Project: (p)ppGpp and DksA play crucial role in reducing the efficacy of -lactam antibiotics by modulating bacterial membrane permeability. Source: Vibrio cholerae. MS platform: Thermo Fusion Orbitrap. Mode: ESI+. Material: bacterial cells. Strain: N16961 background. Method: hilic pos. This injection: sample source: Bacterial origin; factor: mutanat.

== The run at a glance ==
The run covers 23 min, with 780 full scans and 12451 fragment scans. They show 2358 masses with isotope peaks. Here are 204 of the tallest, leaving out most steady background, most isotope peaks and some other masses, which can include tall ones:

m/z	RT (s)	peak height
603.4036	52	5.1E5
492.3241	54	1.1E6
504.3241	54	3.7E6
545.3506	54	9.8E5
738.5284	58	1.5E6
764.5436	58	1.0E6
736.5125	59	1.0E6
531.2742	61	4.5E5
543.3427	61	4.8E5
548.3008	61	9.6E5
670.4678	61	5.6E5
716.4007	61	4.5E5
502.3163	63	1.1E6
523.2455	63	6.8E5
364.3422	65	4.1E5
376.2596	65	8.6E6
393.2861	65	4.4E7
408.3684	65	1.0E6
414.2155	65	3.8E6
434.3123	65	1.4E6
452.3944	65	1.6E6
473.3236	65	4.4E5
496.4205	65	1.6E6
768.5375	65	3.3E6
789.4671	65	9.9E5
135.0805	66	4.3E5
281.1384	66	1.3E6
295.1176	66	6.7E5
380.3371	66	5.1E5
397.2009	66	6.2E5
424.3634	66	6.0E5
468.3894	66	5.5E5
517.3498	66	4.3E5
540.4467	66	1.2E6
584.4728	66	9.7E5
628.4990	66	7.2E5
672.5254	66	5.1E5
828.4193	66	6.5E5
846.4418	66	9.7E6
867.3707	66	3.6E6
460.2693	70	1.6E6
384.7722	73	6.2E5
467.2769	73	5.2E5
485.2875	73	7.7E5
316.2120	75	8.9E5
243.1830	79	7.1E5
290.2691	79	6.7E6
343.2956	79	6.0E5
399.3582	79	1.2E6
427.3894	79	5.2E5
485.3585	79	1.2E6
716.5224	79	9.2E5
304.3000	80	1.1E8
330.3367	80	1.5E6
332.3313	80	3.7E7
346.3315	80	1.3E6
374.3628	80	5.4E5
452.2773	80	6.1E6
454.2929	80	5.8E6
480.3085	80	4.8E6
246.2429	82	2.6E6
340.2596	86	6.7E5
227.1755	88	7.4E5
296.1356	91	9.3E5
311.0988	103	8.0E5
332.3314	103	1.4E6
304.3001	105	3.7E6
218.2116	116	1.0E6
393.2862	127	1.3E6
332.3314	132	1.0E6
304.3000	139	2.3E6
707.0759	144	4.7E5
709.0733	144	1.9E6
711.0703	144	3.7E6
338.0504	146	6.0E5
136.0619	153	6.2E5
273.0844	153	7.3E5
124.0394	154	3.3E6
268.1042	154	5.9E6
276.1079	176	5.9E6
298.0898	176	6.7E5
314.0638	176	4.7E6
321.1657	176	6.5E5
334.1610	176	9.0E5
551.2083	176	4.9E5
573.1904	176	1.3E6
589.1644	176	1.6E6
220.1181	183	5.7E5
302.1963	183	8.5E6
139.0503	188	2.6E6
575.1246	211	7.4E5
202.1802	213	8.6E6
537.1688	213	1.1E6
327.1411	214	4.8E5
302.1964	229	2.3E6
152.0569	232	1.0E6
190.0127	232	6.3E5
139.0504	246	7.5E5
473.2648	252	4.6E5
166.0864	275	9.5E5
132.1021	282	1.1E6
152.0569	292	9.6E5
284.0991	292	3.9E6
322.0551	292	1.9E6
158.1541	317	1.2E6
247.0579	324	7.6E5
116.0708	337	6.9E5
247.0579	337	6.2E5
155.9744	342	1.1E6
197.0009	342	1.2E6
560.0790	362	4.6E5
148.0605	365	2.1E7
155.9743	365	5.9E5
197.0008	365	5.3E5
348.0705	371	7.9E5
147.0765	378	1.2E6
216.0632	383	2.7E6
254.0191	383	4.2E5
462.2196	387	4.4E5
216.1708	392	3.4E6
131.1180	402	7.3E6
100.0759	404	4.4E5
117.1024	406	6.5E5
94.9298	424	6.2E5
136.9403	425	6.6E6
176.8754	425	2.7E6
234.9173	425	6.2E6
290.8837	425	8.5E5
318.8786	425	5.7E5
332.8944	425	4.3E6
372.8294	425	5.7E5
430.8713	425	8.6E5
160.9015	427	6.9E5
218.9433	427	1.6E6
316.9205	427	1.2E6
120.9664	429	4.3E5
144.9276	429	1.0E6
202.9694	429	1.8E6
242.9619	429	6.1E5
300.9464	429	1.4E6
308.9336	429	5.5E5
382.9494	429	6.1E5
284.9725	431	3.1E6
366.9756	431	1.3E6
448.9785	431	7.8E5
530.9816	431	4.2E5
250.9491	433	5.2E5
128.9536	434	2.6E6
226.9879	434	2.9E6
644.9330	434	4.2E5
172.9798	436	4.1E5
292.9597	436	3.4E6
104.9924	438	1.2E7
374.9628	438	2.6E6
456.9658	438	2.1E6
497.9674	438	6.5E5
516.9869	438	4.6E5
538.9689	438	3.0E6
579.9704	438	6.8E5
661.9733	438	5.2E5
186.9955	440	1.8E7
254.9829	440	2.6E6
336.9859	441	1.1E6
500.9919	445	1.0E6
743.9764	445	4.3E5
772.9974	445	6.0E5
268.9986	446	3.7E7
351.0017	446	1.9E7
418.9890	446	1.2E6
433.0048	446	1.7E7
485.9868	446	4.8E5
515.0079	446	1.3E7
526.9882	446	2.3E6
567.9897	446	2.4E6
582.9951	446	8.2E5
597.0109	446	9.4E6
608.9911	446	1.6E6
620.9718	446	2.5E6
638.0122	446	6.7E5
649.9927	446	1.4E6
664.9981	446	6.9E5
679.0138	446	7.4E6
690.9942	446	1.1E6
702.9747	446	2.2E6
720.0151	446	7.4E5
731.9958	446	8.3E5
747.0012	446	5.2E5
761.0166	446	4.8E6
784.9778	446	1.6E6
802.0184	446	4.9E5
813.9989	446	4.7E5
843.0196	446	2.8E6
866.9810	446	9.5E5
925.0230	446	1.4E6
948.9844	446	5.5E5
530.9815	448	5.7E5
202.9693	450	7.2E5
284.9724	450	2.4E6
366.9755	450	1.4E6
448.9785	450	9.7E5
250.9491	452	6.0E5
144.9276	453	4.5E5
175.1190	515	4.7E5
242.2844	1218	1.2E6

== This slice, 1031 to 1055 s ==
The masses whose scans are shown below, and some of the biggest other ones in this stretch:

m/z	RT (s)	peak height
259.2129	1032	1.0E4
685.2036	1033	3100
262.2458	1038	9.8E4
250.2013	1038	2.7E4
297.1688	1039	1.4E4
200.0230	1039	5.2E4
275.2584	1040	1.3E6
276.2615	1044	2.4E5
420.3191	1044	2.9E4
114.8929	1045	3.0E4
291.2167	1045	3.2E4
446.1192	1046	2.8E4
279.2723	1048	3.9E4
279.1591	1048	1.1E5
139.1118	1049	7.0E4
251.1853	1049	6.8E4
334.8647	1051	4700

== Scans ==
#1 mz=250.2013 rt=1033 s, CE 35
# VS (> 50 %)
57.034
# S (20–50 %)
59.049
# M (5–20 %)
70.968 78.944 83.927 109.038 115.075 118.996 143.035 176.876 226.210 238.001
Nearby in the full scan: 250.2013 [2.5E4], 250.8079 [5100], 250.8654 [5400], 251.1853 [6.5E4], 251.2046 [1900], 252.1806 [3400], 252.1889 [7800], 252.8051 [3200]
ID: The ion is C12H28NO4+. This ion alone may not settle the call. Estimated probability 0.97.

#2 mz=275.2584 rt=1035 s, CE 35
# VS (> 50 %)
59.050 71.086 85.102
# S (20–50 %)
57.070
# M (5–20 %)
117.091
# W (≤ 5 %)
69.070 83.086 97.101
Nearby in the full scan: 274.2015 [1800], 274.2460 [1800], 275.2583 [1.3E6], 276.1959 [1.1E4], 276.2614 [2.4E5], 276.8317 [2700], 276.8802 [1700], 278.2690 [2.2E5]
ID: C16H35O3+; most likely C16H34O3 as [M+H]+. No structure assigned. Estimated probability 0.99.
Possible structures for C16H34O3 [M+H]+ (probability): 1-(1-decoxypropan-2-yloxy)propan-2-ol, CCCCCCCCCCOCC(C)OCC(C)O, p=0.11; CC(C)CCCC(C)CCOCC(C)OCC(C)O (in silico), p=0.08; none of these, p=0.81

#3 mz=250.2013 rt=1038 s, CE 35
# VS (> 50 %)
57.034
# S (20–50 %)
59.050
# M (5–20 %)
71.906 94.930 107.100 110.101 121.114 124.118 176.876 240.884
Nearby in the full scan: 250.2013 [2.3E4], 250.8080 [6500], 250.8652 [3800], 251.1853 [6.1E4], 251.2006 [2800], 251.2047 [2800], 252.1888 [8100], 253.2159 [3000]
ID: The ion is C12H28NO4+. This ion alone may not settle the call. Estimated probability 0.97.

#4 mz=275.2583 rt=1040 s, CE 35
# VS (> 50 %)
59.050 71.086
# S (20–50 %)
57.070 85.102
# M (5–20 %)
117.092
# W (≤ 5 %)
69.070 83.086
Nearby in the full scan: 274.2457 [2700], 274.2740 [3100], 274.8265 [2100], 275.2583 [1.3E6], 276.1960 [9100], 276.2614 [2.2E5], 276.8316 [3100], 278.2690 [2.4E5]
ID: C16H35O3+; most likely C16H34O3 as [M+H]+. No structure assigned. Estimated probability 0.99.
Possible structures for C16H34O3 [M+H]+ (probability): 1-(1-decoxypropan-2-yloxy)propan-2-ol, CCCCCCCCCCOCC(C)OCC(C)O, p=0.11; CC(C)CCCC(C)CCOCC(C)OCC(C)O (in silico), p=0.08; none of these, p=0.81

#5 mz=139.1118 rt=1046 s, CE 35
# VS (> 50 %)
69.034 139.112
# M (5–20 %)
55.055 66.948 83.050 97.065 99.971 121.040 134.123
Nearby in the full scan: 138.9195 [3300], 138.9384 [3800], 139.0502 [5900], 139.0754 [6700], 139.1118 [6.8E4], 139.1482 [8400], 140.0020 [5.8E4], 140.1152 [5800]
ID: Precursor loses C3H6 to 97.065. Tentatively Isophorone, CC1=CC(=O)CC(C)(C)C1 (C9H14O, [M+H]+). Estimated probability 0.51.
Possible structures for C9H14O [M+H]+ (probability): Isophorone, CC1=CC(=O)CC(C)(C)C1, p=0.51; 3,4,5-trimethylcyclohex-2-en-1-one, CC1=CC(=O)CC(C)C1C, p=0.07; 4-ethyl-3,4-dimethylcyclopent-2-en-1-one, CCC1(C)CC(=O)C=C1C, p=0.05; 5-ethyl-3-methylcyclohex-2-en-1-one, CCC1CC(=O)C=C(C)C1, p=0.03; none of these, p=0.34

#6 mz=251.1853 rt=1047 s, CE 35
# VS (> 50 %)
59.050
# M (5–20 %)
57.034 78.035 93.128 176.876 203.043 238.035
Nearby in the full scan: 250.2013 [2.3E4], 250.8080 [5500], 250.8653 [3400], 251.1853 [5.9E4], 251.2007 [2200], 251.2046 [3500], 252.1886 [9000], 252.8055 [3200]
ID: Tentatively Tetrapropylene glycol, CC(O)COC(C)COC(C)COC(C)CO (C12H26O5, [M+H]+). Estimated probability 0.52. Likely class: Organooxygen compounds.
Possible structures for C12H26O5 [M+H]+ (probability): Tetrapropylene glycol, CC(O)COC(C)COC(C)COC(C)CO, p=0.52; CC(O)COC(C)COCC(C)OCC(C)O, p=0.06; 1-[2-[2-(2-hydroxypropoxy)propoxy]propoxy]propan-2-ol, CC(O)COCC(C)OCC(C)OCC(C)O, p=0.05; CC(O)COCC(C)OC(C)COCC(C)O, p=0.05; 3-[3-[3-(3-hydroxypropoxy)propoxy]propoxy]propan-1-ol, OCCCOCCCOCCCOCCCO, p=0.05; none of these, p=0.27

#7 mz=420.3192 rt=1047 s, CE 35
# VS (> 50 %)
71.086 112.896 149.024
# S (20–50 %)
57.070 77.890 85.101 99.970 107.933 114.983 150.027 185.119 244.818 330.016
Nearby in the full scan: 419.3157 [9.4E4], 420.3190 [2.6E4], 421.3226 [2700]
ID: [M+H]+ of C26H42O4; a weak lead is Diisononyl phthalate, CC(C)CCCCCCOC(=O)c1ccccc1C(=O)OCCCCCCC(C)C or something close to it. Estimated probability 0.54. Likely class: Benzene and substituted derivatives. What was isolated is the M+1 isotope of that ion.

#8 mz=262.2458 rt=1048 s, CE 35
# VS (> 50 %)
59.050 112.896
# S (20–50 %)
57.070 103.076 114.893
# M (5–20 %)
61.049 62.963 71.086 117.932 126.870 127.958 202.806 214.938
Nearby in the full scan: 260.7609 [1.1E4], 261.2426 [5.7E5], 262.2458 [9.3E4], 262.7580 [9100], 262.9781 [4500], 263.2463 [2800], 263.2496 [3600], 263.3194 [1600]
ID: The ion is C15H33O3+. What was isolated is the M+1 isotope of that ion.

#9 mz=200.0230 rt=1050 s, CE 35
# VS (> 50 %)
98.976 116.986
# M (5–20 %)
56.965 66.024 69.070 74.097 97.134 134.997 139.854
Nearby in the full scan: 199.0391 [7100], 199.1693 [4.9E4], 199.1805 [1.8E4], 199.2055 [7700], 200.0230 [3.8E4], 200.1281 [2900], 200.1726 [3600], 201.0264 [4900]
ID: Likely inorganic or metal-containing ion. Estimated probability 0.80.

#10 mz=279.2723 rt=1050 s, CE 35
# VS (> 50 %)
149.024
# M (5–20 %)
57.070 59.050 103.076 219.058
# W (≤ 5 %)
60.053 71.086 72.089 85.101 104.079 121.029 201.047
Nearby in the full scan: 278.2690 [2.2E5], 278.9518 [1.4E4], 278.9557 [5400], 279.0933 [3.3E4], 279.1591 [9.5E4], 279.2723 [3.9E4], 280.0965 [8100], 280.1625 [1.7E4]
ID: The ion is C15H36NO3+. What was isolated is the M+1 isotope of that ion. The spectrum may be mixed.

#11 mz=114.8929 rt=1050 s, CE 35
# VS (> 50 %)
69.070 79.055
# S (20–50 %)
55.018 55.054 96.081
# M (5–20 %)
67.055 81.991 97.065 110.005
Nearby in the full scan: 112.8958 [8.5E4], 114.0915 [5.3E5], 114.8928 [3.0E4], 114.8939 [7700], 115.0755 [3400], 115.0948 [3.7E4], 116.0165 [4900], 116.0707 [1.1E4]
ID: Unassigned. The spectrum may be mixed.

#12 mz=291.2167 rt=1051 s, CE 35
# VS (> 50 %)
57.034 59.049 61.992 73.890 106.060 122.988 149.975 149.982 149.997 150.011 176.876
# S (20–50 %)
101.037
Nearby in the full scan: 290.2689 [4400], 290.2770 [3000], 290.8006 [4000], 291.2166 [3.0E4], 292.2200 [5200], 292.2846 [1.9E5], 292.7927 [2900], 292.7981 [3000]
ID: Best ion formula, uncertain: C15H31O5+. A better scan would help confirm this. Some main peaks are unassigned, so the spectrum may be mixed.

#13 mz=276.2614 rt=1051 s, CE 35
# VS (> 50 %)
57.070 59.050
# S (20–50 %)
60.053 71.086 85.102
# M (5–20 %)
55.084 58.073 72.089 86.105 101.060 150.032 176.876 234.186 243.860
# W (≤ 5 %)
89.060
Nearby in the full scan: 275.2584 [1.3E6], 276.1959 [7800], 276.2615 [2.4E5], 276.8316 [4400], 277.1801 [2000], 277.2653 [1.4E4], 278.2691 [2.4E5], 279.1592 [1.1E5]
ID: C16H35O3+; most likely C16H34O3 as [M+H]+. No structure assigned. What was isolated is the M+1 isotope of that ion. Estimated probability 0.91.

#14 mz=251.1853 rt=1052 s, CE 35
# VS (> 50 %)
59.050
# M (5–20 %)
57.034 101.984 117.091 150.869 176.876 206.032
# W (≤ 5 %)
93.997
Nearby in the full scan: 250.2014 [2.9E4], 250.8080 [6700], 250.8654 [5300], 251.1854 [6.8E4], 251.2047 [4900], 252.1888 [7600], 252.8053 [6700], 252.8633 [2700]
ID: Tentatively Tetrapropylene glycol, CC(O)COC(C)COC(C)COC(C)CO (C12H26O5, [M+H]+). Estimated probability 0.53. Likely class: Organooxygen compounds.
Possible structures for C12H26O5 [M+H]+ (probability): Tetrapropylene glycol, CC(O)COC(C)COC(C)COC(C)CO, p=0.53; CC(O)COC(C)COCC(C)OCC(C)O, p=0.06; 1-[2-[2-(2-hydroxypropoxy)propoxy]propoxy]propan-2-ol, CC(O)COCC(C)OCC(C)OCC(C)O, p=0.05; CC(O)COCC(C)OC(C)COCC(C)O, p=0.05; 3-[3-[3-(3-hydroxypropoxy)propoxy]propoxy]propan-1-ol, OCCCOCCCOCCCOCCCO, p=0.05; none of these, p=0.26

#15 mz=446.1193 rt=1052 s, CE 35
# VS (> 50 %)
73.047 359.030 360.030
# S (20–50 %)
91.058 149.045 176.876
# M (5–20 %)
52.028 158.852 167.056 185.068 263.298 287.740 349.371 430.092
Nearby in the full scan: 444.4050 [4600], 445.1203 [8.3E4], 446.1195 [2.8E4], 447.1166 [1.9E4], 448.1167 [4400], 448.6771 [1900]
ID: Likely siloxane background ion. Estimated probability 0.95.

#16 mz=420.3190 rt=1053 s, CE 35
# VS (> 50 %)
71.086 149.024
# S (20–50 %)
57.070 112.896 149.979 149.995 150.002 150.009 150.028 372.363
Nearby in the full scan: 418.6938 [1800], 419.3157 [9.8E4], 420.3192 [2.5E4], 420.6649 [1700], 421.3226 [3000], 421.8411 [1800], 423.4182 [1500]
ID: The ion is C26H43O4+. What was isolated is the M+1 isotope of that ion.

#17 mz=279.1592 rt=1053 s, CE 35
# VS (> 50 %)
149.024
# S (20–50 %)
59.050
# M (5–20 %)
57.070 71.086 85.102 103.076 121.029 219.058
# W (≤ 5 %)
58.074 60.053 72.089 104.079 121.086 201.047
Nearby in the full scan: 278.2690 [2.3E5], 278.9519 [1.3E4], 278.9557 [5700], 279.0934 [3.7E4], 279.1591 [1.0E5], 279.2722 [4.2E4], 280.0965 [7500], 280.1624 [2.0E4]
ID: C16H23O4+; most likely C16H22O4 as [M+H]+. No structure assigned. Estimated probability 0.82. Likely class: Benzene and substituted derivatives.

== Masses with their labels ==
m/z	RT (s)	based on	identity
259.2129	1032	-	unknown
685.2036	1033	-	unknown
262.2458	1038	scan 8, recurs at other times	perhaps an isotope peak of C15H33O3+ (perhaps background, or a peak's tail)
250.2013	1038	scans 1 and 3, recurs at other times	probably C12H28NO4+ (perhaps background, or a peak's tail)
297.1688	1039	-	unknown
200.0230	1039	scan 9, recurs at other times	probably an inorganic or metal-containing ion (perhaps background, or a peak's tail)
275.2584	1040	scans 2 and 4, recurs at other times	probably C16H34O3 [M+H]+ (perhaps background, or a peak's tail)
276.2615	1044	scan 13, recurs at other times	perhaps an isotope peak of C16H35O3+ (perhaps background, or a peak's tail)
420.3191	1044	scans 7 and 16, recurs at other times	perhaps an isotope peak of C26H43O4+ (perhaps background, or a peak's tail)
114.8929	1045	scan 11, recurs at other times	unknown (perhaps background, or a peak's tail)
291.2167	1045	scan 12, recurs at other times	tentatively C15H31O5+ (the spectrum may be mixed) (perhaps background, or a peak's tail)
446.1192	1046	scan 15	probably a siloxane background ion
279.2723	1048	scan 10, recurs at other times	perhaps an isotope peak of C15H36NO3+ (perhaps background, or a peak's tail)
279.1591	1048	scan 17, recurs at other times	probably C16H22O4 [M+H]+ (perhaps background, or a peak's tail)
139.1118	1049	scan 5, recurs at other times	tentatively Isophorone, C9H14O [M+H]+ (perhaps background, or a peak's tail)
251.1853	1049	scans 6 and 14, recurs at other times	tentatively Tetrapropylene glycol, C12H26O5 [M+H]+, usually a lab contaminant (perhaps background, or a peak's tail)
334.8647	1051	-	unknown